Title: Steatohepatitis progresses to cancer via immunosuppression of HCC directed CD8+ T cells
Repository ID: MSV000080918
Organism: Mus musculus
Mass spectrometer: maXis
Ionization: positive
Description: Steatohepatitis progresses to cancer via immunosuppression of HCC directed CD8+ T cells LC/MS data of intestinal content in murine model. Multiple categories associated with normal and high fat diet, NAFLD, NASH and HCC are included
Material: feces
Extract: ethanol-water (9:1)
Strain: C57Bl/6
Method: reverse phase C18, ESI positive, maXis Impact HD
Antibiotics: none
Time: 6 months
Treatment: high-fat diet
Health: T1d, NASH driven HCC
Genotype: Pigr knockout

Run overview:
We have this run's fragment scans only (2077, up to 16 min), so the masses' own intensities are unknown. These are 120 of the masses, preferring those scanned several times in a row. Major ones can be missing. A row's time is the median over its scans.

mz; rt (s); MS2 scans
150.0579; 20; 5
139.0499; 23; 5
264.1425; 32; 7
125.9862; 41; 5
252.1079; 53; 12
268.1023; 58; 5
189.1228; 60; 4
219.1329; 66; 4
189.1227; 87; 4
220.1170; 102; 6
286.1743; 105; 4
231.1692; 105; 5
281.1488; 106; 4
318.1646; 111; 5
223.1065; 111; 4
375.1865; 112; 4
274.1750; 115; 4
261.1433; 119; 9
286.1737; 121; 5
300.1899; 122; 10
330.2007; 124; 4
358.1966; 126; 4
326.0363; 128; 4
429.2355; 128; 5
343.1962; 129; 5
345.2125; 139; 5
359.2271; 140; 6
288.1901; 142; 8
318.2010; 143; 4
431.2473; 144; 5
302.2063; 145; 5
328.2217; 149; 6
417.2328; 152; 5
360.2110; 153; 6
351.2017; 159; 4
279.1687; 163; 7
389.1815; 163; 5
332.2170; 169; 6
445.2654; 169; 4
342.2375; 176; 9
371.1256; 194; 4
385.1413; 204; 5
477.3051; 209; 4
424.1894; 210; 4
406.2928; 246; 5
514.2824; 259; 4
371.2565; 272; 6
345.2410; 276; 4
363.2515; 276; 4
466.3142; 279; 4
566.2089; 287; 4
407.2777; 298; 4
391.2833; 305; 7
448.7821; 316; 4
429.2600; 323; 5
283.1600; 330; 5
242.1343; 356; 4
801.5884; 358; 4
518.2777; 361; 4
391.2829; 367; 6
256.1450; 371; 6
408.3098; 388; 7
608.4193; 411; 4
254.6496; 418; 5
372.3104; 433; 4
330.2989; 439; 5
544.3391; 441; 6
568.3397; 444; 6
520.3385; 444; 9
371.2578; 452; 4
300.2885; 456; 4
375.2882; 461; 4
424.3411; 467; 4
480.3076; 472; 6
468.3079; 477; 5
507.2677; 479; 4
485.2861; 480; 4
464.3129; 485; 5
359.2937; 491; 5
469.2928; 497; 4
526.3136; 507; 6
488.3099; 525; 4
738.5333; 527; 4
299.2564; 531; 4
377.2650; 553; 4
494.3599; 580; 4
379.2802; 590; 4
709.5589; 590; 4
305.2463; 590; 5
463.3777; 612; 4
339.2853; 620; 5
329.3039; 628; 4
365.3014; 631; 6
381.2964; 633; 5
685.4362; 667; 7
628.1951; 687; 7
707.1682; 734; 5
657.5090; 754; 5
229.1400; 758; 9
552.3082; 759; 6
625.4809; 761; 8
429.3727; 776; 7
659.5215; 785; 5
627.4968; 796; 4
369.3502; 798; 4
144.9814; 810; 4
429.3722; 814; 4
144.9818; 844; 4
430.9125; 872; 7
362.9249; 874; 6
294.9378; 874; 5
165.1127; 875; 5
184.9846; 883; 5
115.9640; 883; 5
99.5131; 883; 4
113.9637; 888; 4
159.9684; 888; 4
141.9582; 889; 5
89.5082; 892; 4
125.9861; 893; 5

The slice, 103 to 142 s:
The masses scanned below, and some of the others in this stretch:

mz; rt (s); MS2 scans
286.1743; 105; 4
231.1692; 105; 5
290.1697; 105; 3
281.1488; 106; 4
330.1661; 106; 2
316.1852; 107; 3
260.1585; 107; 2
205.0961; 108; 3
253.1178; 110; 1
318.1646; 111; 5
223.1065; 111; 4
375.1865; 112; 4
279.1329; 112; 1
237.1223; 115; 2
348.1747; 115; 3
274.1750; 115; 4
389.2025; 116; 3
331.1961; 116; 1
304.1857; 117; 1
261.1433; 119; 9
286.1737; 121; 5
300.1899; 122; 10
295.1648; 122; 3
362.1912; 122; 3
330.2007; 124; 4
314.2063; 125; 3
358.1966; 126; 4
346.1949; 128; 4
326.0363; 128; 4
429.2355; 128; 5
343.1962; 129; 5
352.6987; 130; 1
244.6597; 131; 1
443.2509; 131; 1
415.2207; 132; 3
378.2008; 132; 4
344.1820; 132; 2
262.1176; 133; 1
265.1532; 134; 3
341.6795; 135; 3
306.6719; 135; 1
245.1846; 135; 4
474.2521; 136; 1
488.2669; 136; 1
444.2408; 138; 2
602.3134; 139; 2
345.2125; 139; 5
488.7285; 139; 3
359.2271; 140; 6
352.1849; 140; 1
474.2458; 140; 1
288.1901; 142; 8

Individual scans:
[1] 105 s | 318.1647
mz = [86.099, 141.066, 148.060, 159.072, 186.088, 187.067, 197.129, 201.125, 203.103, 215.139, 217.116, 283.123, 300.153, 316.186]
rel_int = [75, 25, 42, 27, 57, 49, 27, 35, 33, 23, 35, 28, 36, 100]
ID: Ion formula C13H24N3O6+; adduct and structure open. This scan alone may not settle the call.

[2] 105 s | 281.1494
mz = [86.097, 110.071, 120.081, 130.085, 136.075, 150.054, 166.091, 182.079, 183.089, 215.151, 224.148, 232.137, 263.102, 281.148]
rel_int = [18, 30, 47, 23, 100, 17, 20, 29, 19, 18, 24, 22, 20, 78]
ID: [M+H]+ of C14H20N2O4; a weak lead is Tyrosyl-Valine, CC(C)C(NC(=O)C(N)Cc1ccc(O)cc1)C(=O)O or something close to it. This scan alone may not settle the call.
Ranked candidates for C14H20N2O4 [M+H]+: Tyrosyl-Valine, CC(C)C(NC(=O)C(N)Cc1ccc(O)cc1)C(=O)O, p=0.18 | CCCC(NC(=O)C(N)Cc1ccc(O)cc1)C(=O)O (in silico), p=0.04 | CCCC(N)C(=O)NC(Cc1ccc(O)cc1)C(=O)O, p=0.03 | other, p=0.75
Peak formulas, by exact mass: 281.148 = precursor | 182.079 = C9H12NO3+ (C5H9NO lost) | 150.054 = C8H8NO2+ | 136.075 = C8H10NO+ | 130.085 = C6H12NO2+ | 120.081 = C8H10N+ | 86.097 = C5H12N+

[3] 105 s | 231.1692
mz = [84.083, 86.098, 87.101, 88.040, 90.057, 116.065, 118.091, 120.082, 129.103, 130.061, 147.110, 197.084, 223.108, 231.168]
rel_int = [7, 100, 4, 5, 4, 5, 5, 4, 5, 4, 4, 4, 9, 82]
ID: Ion C11H23N2O3+, likely [M+H]+ of C11H22N2O3; structure open. This scan alone may not settle the call.
Peak formulas, by exact mass: 231.168 = precursor | 129.103 = C6H13N2O+ | 88.040 = C3H6NO2+ | 86.098 = C5H12N+

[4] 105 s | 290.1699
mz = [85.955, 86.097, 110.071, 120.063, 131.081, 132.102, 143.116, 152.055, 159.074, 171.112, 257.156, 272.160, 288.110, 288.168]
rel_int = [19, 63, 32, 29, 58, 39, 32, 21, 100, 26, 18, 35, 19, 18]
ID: Ion C12H24N3O5+, likely [M+H]+ of C12H23N3O5; structure open. This scan alone may not settle the call.
Peak formulas, by exact mass: 272.160 = C12H22N3O4+ (H2O lost) | 171.112 = C8H15N2O2+ | 152.055 = C4H10NO5+ | 143.116 = C7H15N2O+ | 132.102 = C6H14NO2+ | 131.081 = C5H11N2O2+ | 110.071 = C5H8N3+ | 86.097 = C5H12N+

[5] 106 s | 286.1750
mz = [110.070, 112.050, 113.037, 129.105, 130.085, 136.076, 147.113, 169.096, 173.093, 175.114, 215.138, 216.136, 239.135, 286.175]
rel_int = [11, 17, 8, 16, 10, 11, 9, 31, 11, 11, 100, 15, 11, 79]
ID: Ion C13H24N3O4+, likely [M+H]+ of C13H23N3O4; structure open. This scan alone may not settle the call.
Ranked candidates for C13H23N3O4 [M+H]+: CC(C)CC(N)C(=O)NCC(=O)N1CCCC1C(=O)O, p=0.16 | Ile-Gly-Pro, CCC(C)C(N)C(=O)NCC(=O)N1CCCC1C(=O)O, p=0.10 | Gly-Leu-Pro, CC(C)CC(NC(=O)CN)C(=O)N1CCCC1C(=O)O, p=0.03 | other, p=0.71
Peak formulas, by exact mass: 286.175 = precursor | 215.138 = C10H19N2O3+ (C3H5NO lost) | 169.096 = C8H13N2O2+ | 147.113 = C6H15N2O2+ | 136.076 = C8H10NO+ | 130.085 = C6H12NO2+ | 112.050 = C4H6N3O+ | 110.070 = C5H8N3+

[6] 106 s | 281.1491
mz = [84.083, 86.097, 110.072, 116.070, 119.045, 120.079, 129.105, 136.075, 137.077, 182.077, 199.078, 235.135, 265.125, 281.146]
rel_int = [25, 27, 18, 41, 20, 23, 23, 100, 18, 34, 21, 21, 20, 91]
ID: Low-mass fragments fit 116.070 C5H10NO2+, 86.097 C5H12N+. Commonly read as 86.097 (leucine or isoleucine immonium), though other structures fit.

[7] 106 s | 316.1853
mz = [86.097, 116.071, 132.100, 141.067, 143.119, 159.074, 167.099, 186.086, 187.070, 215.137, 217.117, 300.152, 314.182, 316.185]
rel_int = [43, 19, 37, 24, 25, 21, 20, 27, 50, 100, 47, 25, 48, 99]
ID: Ion C14H26N3O5+, likely [M+H]+ of C14H25N3O5; structure open. This scan alone may not settle the call.
Ranked candidates for C14H25N3O5 [M+H]+: Ser-Leu-Pro, CC(C)CC(NC(=O)C(N)CO)C(=O)N1CCCC1C(=O)O, p=0.05 | Ser-Ile-Pro, CCC(C)C(NC(=O)C(N)CO)C(=O)N1CCCC1C(=O)O, p=0.05 | Leu-Ser-Pro, CC(C)CC(N)C(=O)NC(CO)C(=O)N1CCCC1C(=O)O, p=0.04 | Thr-Val-Pro, CC(C)C(NC(=O)C(N)C(C)O)C(=O)N1CCCC1C(=O)O, p=0.03 | other, p=0.83
Peak formulas, by exact mass: 300.152 = C13H22N3O5+ (CH4 lost) | 217.117 = C9H17N2O4+ (C5H9NO lost) | 215.137 = C10H19N2O3+ | 187.070 = C7H11N2O4+ | 186.086 = C7H12N3O3+ | 116.071 = C5H10NO2+ | 86.097 = C5H12N+

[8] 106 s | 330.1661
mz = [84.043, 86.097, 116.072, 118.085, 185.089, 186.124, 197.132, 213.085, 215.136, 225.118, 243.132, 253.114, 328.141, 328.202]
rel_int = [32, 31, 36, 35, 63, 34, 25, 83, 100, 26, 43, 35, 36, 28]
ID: Low-mass fragments fit 118.085 C5H12NO2+, 116.072 C5H10NO2+, 86.097 C5H12N+. Commonly read as 86.097 (leucine or isoleucine immonium), though other structures fit.

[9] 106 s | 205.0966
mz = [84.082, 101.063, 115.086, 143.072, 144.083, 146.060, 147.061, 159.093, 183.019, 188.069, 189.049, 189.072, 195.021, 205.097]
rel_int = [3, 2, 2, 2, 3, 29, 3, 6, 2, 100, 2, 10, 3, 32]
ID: Likely Tryptophan, NC(Cc1c[nH]c2ccccc12)C(=O)O (C11H12N2O2, [M+H]+). This scan alone may not settle the call.
Ranked candidates for C11H12N2O2 [M+H]+: Tryptophan, NC(Cc1c[nH]c2ccccc12)C(=O)O, p=0.87 | other, p=0.13
Peak formulas, by exact mass: 205.097 = precursor | 188.069 = C11H10NO2+ (NH3 lost) | 146.060 = C9H8NO+ (C2H5NO lost)

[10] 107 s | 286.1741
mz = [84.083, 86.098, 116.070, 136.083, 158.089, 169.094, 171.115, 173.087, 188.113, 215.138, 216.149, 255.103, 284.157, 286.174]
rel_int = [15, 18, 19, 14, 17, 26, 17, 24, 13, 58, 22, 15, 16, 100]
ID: Ion formula probably C13H24N3O4+. This scan alone may not settle the call. Some main peaks are unassigned, so the spectrum may be mixed.

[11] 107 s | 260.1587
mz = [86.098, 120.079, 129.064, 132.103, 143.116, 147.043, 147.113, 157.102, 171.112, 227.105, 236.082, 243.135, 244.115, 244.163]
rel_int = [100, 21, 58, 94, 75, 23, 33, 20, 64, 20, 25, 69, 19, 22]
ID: Ion C11H22N3O4+, likely [M+H]+ of C11H21N3O4; structure open.

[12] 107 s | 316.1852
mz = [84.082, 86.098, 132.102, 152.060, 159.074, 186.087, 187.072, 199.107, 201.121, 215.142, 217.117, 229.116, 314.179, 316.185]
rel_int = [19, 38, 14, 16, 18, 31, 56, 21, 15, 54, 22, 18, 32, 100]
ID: Ion C14H26N3O5+, likely [M+H]+ of C14H25N3O5; structure open. This scan alone may not settle the call.
Ranked candidates for C14H25N3O5 [M+H]+: Ser-Leu-Pro, CC(C)CC(NC(=O)C(N)CO)C(=O)N1CCCC1C(=O)O, p=0.05 | Ser-Ile-Pro, CCC(C)C(NC(=O)C(N)CO)C(=O)N1CCCC1C(=O)O, p=0.05 | Leu-Ser-Pro, CC(C)CC(N)C(=O)NC(CO)C(=O)N1CCCC1C(=O)O, p=0.04 | Thr-Val-Pro, CC(C)C(NC(=O)C(N)C(C)O)C(=O)N1CCCC1C(=O)O, p=0.03 | other, p=0.83
Peak formulas, by exact mass: 316.185 = precursor | 229.116 = C10H17N2O4+ (C4H9NO lost) | 217.117 = C9H17N2O4+ (C5H9NO lost) | 199.107 = C9H15N2O3+ | 187.072 = C7H11N2O4+ | 186.087 = C7H12N3O3+ | 132.102 = C6H14NO2+

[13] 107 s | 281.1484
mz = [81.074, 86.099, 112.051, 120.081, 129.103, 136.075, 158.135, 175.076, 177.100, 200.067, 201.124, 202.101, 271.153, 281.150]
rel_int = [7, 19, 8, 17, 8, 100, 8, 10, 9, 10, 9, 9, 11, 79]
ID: Ion formula probably C14H21N2O4+.
Peak formulas, by exact mass: 281.150 = precursor | 201.124 = C9H17N2O3+ (C5H4O lost) | 175.076 = C11H11O2+ | 136.075 = C8H10NO+ | 129.103 = C6H13N2O+ | 120.081 = C8H10N+

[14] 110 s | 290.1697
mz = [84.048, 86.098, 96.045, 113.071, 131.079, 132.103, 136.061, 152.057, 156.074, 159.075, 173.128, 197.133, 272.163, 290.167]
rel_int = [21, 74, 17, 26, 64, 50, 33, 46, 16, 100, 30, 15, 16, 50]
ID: Ion formula C12H24N3O5+; adduct and structure open. This scan alone may not settle the call.

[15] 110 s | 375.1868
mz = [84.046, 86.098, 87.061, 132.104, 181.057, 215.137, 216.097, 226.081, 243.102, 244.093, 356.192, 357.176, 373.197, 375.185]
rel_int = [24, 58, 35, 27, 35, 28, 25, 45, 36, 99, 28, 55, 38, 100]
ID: Ion C15H27N4O7+, likely [M+H]+ of C15H26N4O7; structure open. This scan alone may not settle the call.
Peak formulas, by exact mass: 375.185 = precursor | 357.176 = C15H25N4O6+ (H2O lost) | 244.093 = C9H14N3O5+ | 226.081 = C9H12N3O4+ | 216.097 = C8H14N3O4+ | 215.137 = C10H19N2O3+

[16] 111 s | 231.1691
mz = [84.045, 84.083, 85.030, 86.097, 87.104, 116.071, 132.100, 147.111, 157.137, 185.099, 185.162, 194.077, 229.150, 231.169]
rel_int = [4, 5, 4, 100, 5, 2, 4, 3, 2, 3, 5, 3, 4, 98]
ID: Ion C11H23N2O3+, likely [M+H]+ of C11H22N2O3; structure open.
Ranked candidates for C11H22N2O3 [M+H]+: CCCCNCC(=O)NC(C(=O)O)C(C)C, p=0.06 | Leucylvaline, CC(C)CC(N)C(=O)NC(C(=O)O)C(C)C, p=0.04 | other, p=0.90
Peak formulas, by exact mass: 231.169 = precursor | 132.100 = C6H14NO2+ (C5H9NO lost) | 86.097 = C5H12N+

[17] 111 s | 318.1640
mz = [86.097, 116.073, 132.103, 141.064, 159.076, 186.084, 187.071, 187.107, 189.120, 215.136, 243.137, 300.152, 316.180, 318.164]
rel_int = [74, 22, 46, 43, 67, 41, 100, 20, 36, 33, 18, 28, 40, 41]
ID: Ion C13H24N3O6+, likely [M+H]+ of C13H23N3O6; structure open. This scan alone may not settle the call.
Peak formulas, by exact mass: 318.164 = precursor | 300.152 = C13H22N3O5+ (H2O lost) | 187.107 = C8H15N2O3+ | 187.071 = C7H11N2O4+ | 159.076 = C6H11N2O3+ | 132.103 = C6H14NO2+ | 86.097 = C5H12N+

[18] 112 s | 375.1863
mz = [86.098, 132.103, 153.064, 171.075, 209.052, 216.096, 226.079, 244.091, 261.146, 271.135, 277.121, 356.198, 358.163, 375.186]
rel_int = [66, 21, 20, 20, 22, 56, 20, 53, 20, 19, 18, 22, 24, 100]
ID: Ion formula probably C15H27N4O7+.
Ranked candidates for C15H26N4O7 [M+H]+: Asn-Glu-Ile, CCC(C)C(NC(=O)C(CCC(=O)O)NC(=O)C(N)CC(N)=O)C(=O)O, p=0.14 | Ile-Glu-Asn, CCC(C)C(N)C(=O)NC(CCC(=O)O)C(=O)NC(CC(N)=O)C(=O)O, p=0.06 | Glu-Asn-Ile, CCC(C)C(NC(=O)C(CC(N)=O)NC(=O)C(N)CCC(=O)O)C(=O)O, p=0.04 | other, p=0.76
Peak formulas, by exact mass: 375.186 = precursor | 358.163 = C15H24N3O7+ (NH3 lost) | 244.091 = C9H14N3O5+ | 216.096 = C8H14N3O4+ | 171.075 = C7H11N2O3+

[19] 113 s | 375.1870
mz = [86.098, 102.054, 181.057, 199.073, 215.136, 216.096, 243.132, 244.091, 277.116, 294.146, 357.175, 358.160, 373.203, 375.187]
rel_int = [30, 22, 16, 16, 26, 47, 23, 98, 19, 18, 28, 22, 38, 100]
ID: Ion formula probably C15H27N4O7+.
Peak formulas, by exact mass: 375.187 = precursor | 358.160 = C15H24N3O7+ (NH3 lost) | 357.175 = C15H25N4O6+ (H2O lost) | 294.146 = C14H20N3O4+ | 244.091 = C9H14N3O5+ | 243.132 = C11H19N2O4+ | 216.096 = C8H14N3O4+ | 102.054 = C4H8NO2+

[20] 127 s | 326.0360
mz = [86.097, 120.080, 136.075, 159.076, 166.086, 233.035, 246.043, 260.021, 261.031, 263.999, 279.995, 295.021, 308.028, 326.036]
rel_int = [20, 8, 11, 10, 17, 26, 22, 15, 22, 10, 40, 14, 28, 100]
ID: Likely Urothion, CSc1c(C(O)CO)sc2nc3nc(N)[nH]c(=O)c3nc12 (C11H11N5O3S2, [M+H]+). Likely class: Pteridines and derivatives.
Ranked candidates for C11H11N5O3S2 [M+H]+: Urothion, CSc1c(C(O)CO)sc2nc3nc(N)[nH]c(=O)c3nc12, p=0.72 | other, p=0.28
Peak formulas, by exact mass: 326.036 = precursor | 308.028 = C11H10N5O2S2+ (H2O lost) | 279.995 = C9H6N5O2S2+ (C2H6O lost) | 263.999 = C9H6N5OS2+ from *c1sc2nc3nc(N)[nH]c(=O)c3nc2c1SC | 260.021 = C10H6N5O2S+ | 246.043 = C10H8N5OS+ (CH4O2S lost) | 166.086 = C9H12NO2+ | 136.075 = C8H10NO+ | 120.080 = C8H10N+

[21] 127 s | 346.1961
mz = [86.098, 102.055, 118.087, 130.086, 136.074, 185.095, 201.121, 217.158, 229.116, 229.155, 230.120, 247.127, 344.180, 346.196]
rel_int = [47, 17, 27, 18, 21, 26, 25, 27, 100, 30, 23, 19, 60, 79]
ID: Ion formula probably C15H28N3O6+. This scan alone may not settle the call.
Ranked candidates for C15H27N3O6 [M+H]+: Val-Asp-Ile, CCC(C)C(NC(=O)C(CC(=O)O)NC(=O)C(N)C(C)C)C(=O)O, p=0.06 | Leu-Asp-Val, CC(C)CC(N)C(=O)NC(CC(=O)O)C(=O)NC(C(=O)O)C(C)C, p=0.06 | Val-Asp-Leu, CC(C)CC(NC(=O)C(CC(=O)O)NC(=O)C(N)C(C)C)C(=O)O, p=0.05 | Ile-Asp-Val, CCC(C)C(N)C(=O)NC(CC(=O)O)C(=O)NC(C(=O)O)C(C)C, p=0.04 | other, p=0.79
Peak formulas, by exact mass: 346.196 = precursor | 247.127 = C10H19N2O5+ (C5H9NO lost) | 229.155 = C11H21N2O3+ | 229.116 = C10H17N2O4+ | 185.095 = C13H13O+ | 136.074 = C8H10NO+ | 130.086 = C6H12NO2+ | 118.087 = C5H12NO2+ | 102.055 = C4H8NO2+

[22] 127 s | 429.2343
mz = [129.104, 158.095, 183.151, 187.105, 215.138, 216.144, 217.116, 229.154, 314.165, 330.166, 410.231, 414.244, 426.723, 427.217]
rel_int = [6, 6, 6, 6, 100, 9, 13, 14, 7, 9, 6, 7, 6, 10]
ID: Ion C19H33N4O7+, likely [M+H]+ of C19H32N4O7; structure open. This scan alone may not settle the call.
Ranked candidates for C19H32N4O7 [M+H]+: CC(C)C(N)C(=O)NC(CC(=O)O)C(=O)N1CCCC1C(=O)NC(C(=O)O)C(C)C (in silico), p=0.05 | CC(C)C(NC(=O)C1CCCN1C(=O)C(NC(=O)C(N)CC(=O)O)C(C)C)C(=O)O (in silico), p=0.05 | other, p=0.90
Peak formulas, by exact mass: 330.166 = C14H24N3O6+ (C5H9NO lost) | 229.154 = C11H21N2O3+ | 215.138 = C10H19N2O3+ | 158.095 = C11H12N+

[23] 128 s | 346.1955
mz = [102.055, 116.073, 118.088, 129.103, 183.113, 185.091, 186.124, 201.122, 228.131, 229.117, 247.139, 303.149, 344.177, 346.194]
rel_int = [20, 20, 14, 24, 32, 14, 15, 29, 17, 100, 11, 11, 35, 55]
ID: Ion formula probably C15H28N3O6+. This scan alone may not settle the call.
Ranked candidates for C15H27N3O6 [M+H]+: Leu-Asp-Val, CC(C)CC(N)C(=O)NC(CC(=O)O)C(=O)NC(C(=O)O)C(C)C, p=0.14 | Ile-Asp-Val, CCC(C)C(N)C(=O)NC(CC(=O)O)C(=O)NC(C(=O)O)C(C)C, p=0.05 | Asp-Ile-Val, CCC(C)C(NC(=O)C(N)CC(=O)O)C(=O)NC(C(=O)O)C(C)C, p=0.04 | Asp-Leu-Val, CC(C)CC(NC(=O)C(N)CC(=O)O)C(=O)NC(C(=O)O)C(C)C, p=0.04 | other, p=0.73
Peak formulas, by exact mass: 346.194 = precursor | 229.117 = C10H17N2O4+ | 201.122 = C9H17N2O3+ | 186.124 = C8H16N3O2+ | 185.091 = C8H13N2O3+ | 183.113 = C9H15N2O2+ | 129.103 = C6H13N2O+ | 102.055 = C4H8NO2+

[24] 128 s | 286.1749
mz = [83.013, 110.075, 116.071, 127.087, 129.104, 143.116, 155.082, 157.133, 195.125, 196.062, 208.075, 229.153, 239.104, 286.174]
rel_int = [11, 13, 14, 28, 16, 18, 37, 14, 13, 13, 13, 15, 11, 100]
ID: Ion C13H24N3O4+, likely [M+H]+ of C13H23N3O4; structure open. This scan alone may not settle the call.
Peak formulas, by exact mass: 286.174 = precursor | 229.153 = C11H21N2O3+ (C2H3NO lost) | 157.133 = C8H17N2O+ | 155.082 = C7H11N2O2+ | 127.087 = C6H11N2O+ | 116.071 = C5H10NO2+ | 83.013 = C4H3O2+

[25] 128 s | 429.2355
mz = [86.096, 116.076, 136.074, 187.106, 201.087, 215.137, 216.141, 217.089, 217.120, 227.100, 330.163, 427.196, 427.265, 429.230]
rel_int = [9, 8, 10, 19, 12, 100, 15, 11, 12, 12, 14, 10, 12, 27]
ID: Ion C19H33N4O7+, likely [M+H]+ of C19H32N4O7; structure open. This scan alone may not settle the call.
Peak formulas, by exact mass: 429.230 = precursor | 330.163 = C14H24N3O6+ (C5H9NO lost) | 227.100 = C10H15N2O4+ | 215.137 = C10H19N2O3+ | 201.087 = C8H13N2O4+ | 187.106 = C8H15N2O3+ | 86.096 = C5H12N+

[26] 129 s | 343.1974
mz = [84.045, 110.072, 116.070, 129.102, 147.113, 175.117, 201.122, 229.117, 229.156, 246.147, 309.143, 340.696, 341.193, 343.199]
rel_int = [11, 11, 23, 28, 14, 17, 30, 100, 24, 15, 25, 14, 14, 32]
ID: Ion formula probably C15H27N4O5+. Another ion of the same compound would help confirm this.
Peak formulas, by exact mass: 229.156 = C11H21N2O3+ | 229.117 = C10H17N2O4+ | 201.122 = C9H17N2O3+ | 175.117 = C6H15N4O2+ | 147.113 = C6H15N2O2+ | 129.102 = C6H13N2O+ | 116.070 = C5H10NO2+ | 84.045 = C4H6NO+

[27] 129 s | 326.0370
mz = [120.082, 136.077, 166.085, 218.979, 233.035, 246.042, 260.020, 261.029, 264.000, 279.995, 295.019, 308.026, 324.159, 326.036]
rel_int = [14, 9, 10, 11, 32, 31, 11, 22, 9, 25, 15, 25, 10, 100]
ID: Likely Urothion, CSc1c(C(O)CO)sc2nc3nc(N)[nH]c(=O)c3nc12 (C11H11N5O3S2, [M+H]+). Likely class: Pteridines and derivatives.
Ranked candidates for C11H11N5O3S2 [M+H]+: Urothion, CSc1c(C(O)CO)sc2nc3nc(N)[nH]c(=O)c3nc12, p=0.83 | other, p=0.17
Peak formulas, by exact mass: 326.036 = precursor | 308.026 = C11H10N5O2S2+ (H2O lost) | 279.995 = C9H6N5O2S2+ (C2H6O lost) | 264.000 = C9H6N5OS2+ from *c1sc2nc3nc(N)[nH]c(=O)c3nc2c1SC | 246.042 = C10H8N5OS+ (CH4O2S lost) | 166.085 = C9H12NO2+

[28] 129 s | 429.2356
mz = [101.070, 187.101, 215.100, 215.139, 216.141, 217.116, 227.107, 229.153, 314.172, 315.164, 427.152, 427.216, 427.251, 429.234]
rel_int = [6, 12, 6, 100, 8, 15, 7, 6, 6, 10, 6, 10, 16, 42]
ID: Ion C19H33N4O7+, likely [M+H]+ of C19H32N4O7; structure open. This scan alone may not settle the call.
Peak formulas, by exact mass: 429.234 = precursor | 315.164 = C13H23N4O5+ | 229.153 = C11H21N2O3+ | 227.107 = C15H15O2+ | 217.116 = C9H17N2O4+ | 215.139 = C10H19N2O3+ | 215.100 = C9H15N2O4+ | 101.070 = C4H9N2O+

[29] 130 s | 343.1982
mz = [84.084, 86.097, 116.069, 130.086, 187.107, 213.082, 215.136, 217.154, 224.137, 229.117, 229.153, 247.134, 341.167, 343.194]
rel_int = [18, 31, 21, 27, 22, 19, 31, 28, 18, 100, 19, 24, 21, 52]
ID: Ion C15H27N4O5+, likely [M+H]+ of C15H26N4O5; structure open. This scan alone may not settle the call.
Peak formulas, by exact mass: 343.194 = precursor | 229.153 = C11H21N2O3+ | 229.117 = C10H17N2O4+ | 217.154 = C10H21N2O3+ | 187.107 = C8H15N2O3+ | 130.086 = C6H12NO2+ | 86.097 = C5H12N+

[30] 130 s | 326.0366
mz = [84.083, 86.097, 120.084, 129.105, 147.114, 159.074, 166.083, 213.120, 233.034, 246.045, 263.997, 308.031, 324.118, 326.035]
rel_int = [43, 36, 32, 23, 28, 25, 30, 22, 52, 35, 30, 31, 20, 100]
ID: Ion formula probably C11H12N5O3S2+. This scan alone may not settle the call.

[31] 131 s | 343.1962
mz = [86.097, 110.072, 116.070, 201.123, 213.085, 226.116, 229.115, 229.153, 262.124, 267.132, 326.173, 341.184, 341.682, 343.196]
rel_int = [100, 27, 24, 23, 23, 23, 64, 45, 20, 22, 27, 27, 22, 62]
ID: Ion C15H27N4O5+, likely [M+H]+ of C15H26N4O5; structure open. This scan alone may not settle the call.
Peak formulas, by exact mass: 343.196 = precursor | 267.132 = C13H19N2O4+ (C2H8N2O lost) | 229.153 = C11H21N2O3+ | 213.085 = C9H13N2O4+ | 201.123 = C9H17N2O3+ | 116.070 = C5H10NO2+ | 86.097 = C5H12N+

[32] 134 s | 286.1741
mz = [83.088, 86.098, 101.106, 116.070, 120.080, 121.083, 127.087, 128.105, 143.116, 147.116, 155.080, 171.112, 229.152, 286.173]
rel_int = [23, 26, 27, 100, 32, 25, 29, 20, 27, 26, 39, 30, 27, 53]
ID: Ion C13H24N3O4+, likely [M+H]+ of C13H23N3O4; structure open. This scan alone may not settle the call.
Ranked candidates for C13H23N3O4 [M+H]+: CC(C)CC(N)C(=O)NCC(=O)N1CCCC1C(=O)O, p=0.16 | Ile-Gly-Pro, CCC(C)C(N)C(=O)NCC(=O)N1CCCC1C(=O)O, p=0.08 | Gly-Leu-Pro, CC(C)CC(NC(=O)CN)C(=O)N1CCCC1C(=O)O, p=0.08 | Gly-Ile-Pro, CCC(C)C(NC(=O)CN)C(=O)N1CCCC1C(=O)O, p=0.05 | other, p=0.63
Peak formulas, by exact mass: 286.173 = precursor | 229.152 = C11H21N2O3+ (C2H3NO lost) | 171.112 = C8H15N2O2+ | 155.080 = C7H11N2O2+ | 147.116 = C11H15+ | 127.087 = C6H11N2O+ | 120.080 = C8H10N+ | 116.070 = C5H10NO2+ | 101.106 = C5H13N2+

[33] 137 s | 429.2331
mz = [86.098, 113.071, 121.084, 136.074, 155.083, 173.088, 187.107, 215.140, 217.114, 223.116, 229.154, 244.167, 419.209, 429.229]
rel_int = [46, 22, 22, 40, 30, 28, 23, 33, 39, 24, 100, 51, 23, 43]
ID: Low-mass fragments fit 113.071 C5H9N2O+.

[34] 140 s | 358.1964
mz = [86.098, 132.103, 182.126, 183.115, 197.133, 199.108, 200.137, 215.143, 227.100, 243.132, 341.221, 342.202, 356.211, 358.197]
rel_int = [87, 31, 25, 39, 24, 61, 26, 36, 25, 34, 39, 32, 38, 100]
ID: Ion formula probably C16H28N3O6+.

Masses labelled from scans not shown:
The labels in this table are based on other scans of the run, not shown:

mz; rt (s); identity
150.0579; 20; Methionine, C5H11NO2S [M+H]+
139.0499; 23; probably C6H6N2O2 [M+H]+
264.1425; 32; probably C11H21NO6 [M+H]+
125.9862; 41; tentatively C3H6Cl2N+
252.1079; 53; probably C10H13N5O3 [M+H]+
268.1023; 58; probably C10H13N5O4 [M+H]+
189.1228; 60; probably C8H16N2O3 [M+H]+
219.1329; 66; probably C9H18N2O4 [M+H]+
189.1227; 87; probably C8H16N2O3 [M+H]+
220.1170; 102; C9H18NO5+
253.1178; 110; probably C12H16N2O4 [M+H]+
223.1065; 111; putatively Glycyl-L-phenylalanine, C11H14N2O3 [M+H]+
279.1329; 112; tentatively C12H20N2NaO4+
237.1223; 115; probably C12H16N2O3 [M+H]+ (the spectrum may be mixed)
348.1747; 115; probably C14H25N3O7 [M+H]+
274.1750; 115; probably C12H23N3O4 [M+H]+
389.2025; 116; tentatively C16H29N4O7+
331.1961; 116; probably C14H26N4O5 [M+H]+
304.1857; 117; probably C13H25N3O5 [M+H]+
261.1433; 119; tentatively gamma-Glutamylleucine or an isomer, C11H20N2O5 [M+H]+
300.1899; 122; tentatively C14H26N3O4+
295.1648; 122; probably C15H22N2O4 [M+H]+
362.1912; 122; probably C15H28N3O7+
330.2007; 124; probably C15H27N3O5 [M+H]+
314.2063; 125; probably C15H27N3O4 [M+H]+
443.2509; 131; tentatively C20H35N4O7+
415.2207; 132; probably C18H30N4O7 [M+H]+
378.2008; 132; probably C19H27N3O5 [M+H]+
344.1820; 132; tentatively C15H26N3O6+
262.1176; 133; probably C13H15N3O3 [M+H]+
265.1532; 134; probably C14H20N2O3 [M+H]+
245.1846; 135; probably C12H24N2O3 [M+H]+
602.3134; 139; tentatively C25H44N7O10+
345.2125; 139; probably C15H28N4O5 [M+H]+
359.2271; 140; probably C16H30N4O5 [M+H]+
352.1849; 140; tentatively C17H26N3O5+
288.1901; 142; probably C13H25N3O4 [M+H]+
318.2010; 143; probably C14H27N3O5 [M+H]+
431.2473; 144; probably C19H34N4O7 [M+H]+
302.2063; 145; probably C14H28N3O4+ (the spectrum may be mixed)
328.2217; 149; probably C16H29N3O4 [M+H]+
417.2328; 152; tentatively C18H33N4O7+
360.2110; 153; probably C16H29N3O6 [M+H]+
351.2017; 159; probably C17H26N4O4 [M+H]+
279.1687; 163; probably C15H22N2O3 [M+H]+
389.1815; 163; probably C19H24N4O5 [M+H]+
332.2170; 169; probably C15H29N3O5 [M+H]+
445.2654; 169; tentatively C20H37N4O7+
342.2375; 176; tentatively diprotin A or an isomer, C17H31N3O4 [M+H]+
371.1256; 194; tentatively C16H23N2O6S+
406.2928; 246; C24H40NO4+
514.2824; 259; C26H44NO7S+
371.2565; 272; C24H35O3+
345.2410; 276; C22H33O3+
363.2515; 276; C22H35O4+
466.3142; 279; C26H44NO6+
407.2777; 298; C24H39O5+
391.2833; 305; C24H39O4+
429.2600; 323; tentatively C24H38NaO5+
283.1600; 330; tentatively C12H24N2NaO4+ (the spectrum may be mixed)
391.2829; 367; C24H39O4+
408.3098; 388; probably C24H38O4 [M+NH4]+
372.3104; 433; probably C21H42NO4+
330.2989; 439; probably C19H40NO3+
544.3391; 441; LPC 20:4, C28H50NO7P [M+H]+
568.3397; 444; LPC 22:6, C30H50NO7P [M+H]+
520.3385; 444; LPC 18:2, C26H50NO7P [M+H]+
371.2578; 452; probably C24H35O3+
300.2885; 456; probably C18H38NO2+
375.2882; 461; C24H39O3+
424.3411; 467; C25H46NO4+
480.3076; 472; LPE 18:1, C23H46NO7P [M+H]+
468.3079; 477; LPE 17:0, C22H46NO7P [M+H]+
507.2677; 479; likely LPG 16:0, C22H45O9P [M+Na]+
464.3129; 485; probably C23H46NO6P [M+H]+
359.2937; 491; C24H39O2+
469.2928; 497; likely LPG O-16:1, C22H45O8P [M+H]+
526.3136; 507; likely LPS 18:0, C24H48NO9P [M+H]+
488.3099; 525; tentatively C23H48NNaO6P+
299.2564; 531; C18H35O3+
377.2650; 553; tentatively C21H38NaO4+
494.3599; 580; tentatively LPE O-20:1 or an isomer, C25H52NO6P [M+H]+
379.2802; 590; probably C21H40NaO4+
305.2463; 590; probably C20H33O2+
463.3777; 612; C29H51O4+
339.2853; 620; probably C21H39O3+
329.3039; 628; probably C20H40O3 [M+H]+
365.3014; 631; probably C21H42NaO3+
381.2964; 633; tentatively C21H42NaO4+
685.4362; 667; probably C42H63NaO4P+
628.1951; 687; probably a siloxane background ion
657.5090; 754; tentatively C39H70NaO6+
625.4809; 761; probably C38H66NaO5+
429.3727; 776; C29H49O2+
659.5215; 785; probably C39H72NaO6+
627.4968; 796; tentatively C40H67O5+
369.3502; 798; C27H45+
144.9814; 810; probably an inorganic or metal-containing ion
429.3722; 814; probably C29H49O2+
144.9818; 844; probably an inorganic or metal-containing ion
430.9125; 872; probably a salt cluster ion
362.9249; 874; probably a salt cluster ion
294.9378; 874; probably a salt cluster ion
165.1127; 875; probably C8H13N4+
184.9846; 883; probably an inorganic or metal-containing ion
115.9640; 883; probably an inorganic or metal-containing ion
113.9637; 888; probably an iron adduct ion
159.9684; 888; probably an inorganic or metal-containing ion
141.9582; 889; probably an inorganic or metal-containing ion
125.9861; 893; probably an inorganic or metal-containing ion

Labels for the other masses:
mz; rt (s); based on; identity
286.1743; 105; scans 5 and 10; probably C13H23N3O4 [M+H]+
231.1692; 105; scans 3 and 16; probably C11H22N2O3 [M+H]+
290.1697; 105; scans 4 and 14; probably C12H23N3O5 [M+H]+
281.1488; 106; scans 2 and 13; tentatively Tyrosyl-Valine or an isomer, C14H20N2O4 [M+H]+
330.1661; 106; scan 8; unassigned
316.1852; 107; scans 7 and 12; probably C14H25N3O5 [M+H]+
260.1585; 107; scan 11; probably C11H21N3O4 [M+H]+
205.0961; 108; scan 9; likely Tryptophan, C11H12N2O2 [M+H]+
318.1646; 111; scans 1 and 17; probably C13H23N3O6 [M+H]+
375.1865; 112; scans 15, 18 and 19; probably C15H26N4O7 [M+H]+
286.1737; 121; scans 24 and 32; probably C13H23N3O4 [M+H]+
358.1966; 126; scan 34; tentatively C16H28N3O6+
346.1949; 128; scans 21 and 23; tentatively C15H28N3O6+
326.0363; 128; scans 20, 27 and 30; likely Urothion, C11H11N5O3S2 [M+H]+
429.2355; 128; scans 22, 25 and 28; probably C19H32N4O7 [M+H]+
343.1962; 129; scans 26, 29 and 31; probably C15H26N4O5 [M+H]+
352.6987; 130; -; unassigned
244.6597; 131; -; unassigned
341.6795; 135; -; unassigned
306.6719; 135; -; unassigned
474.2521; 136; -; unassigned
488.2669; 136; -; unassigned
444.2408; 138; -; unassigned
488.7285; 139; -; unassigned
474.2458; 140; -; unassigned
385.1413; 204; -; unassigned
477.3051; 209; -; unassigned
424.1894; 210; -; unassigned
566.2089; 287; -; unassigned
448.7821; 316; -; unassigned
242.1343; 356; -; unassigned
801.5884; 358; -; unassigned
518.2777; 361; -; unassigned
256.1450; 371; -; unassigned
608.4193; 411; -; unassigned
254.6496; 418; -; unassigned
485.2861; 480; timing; probably [M+H]+ of the molecule that gives 507.2677 (likely LPG 16:0)
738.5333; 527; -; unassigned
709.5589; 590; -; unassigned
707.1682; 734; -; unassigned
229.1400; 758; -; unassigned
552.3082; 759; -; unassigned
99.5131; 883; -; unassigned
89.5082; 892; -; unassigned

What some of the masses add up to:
- At 479 s, 2 masses probably come from one molecule, likely LPG 16:0 (C22H45O9P): 507.2677 [M+Na]+ and 485.2861 [M+H]+.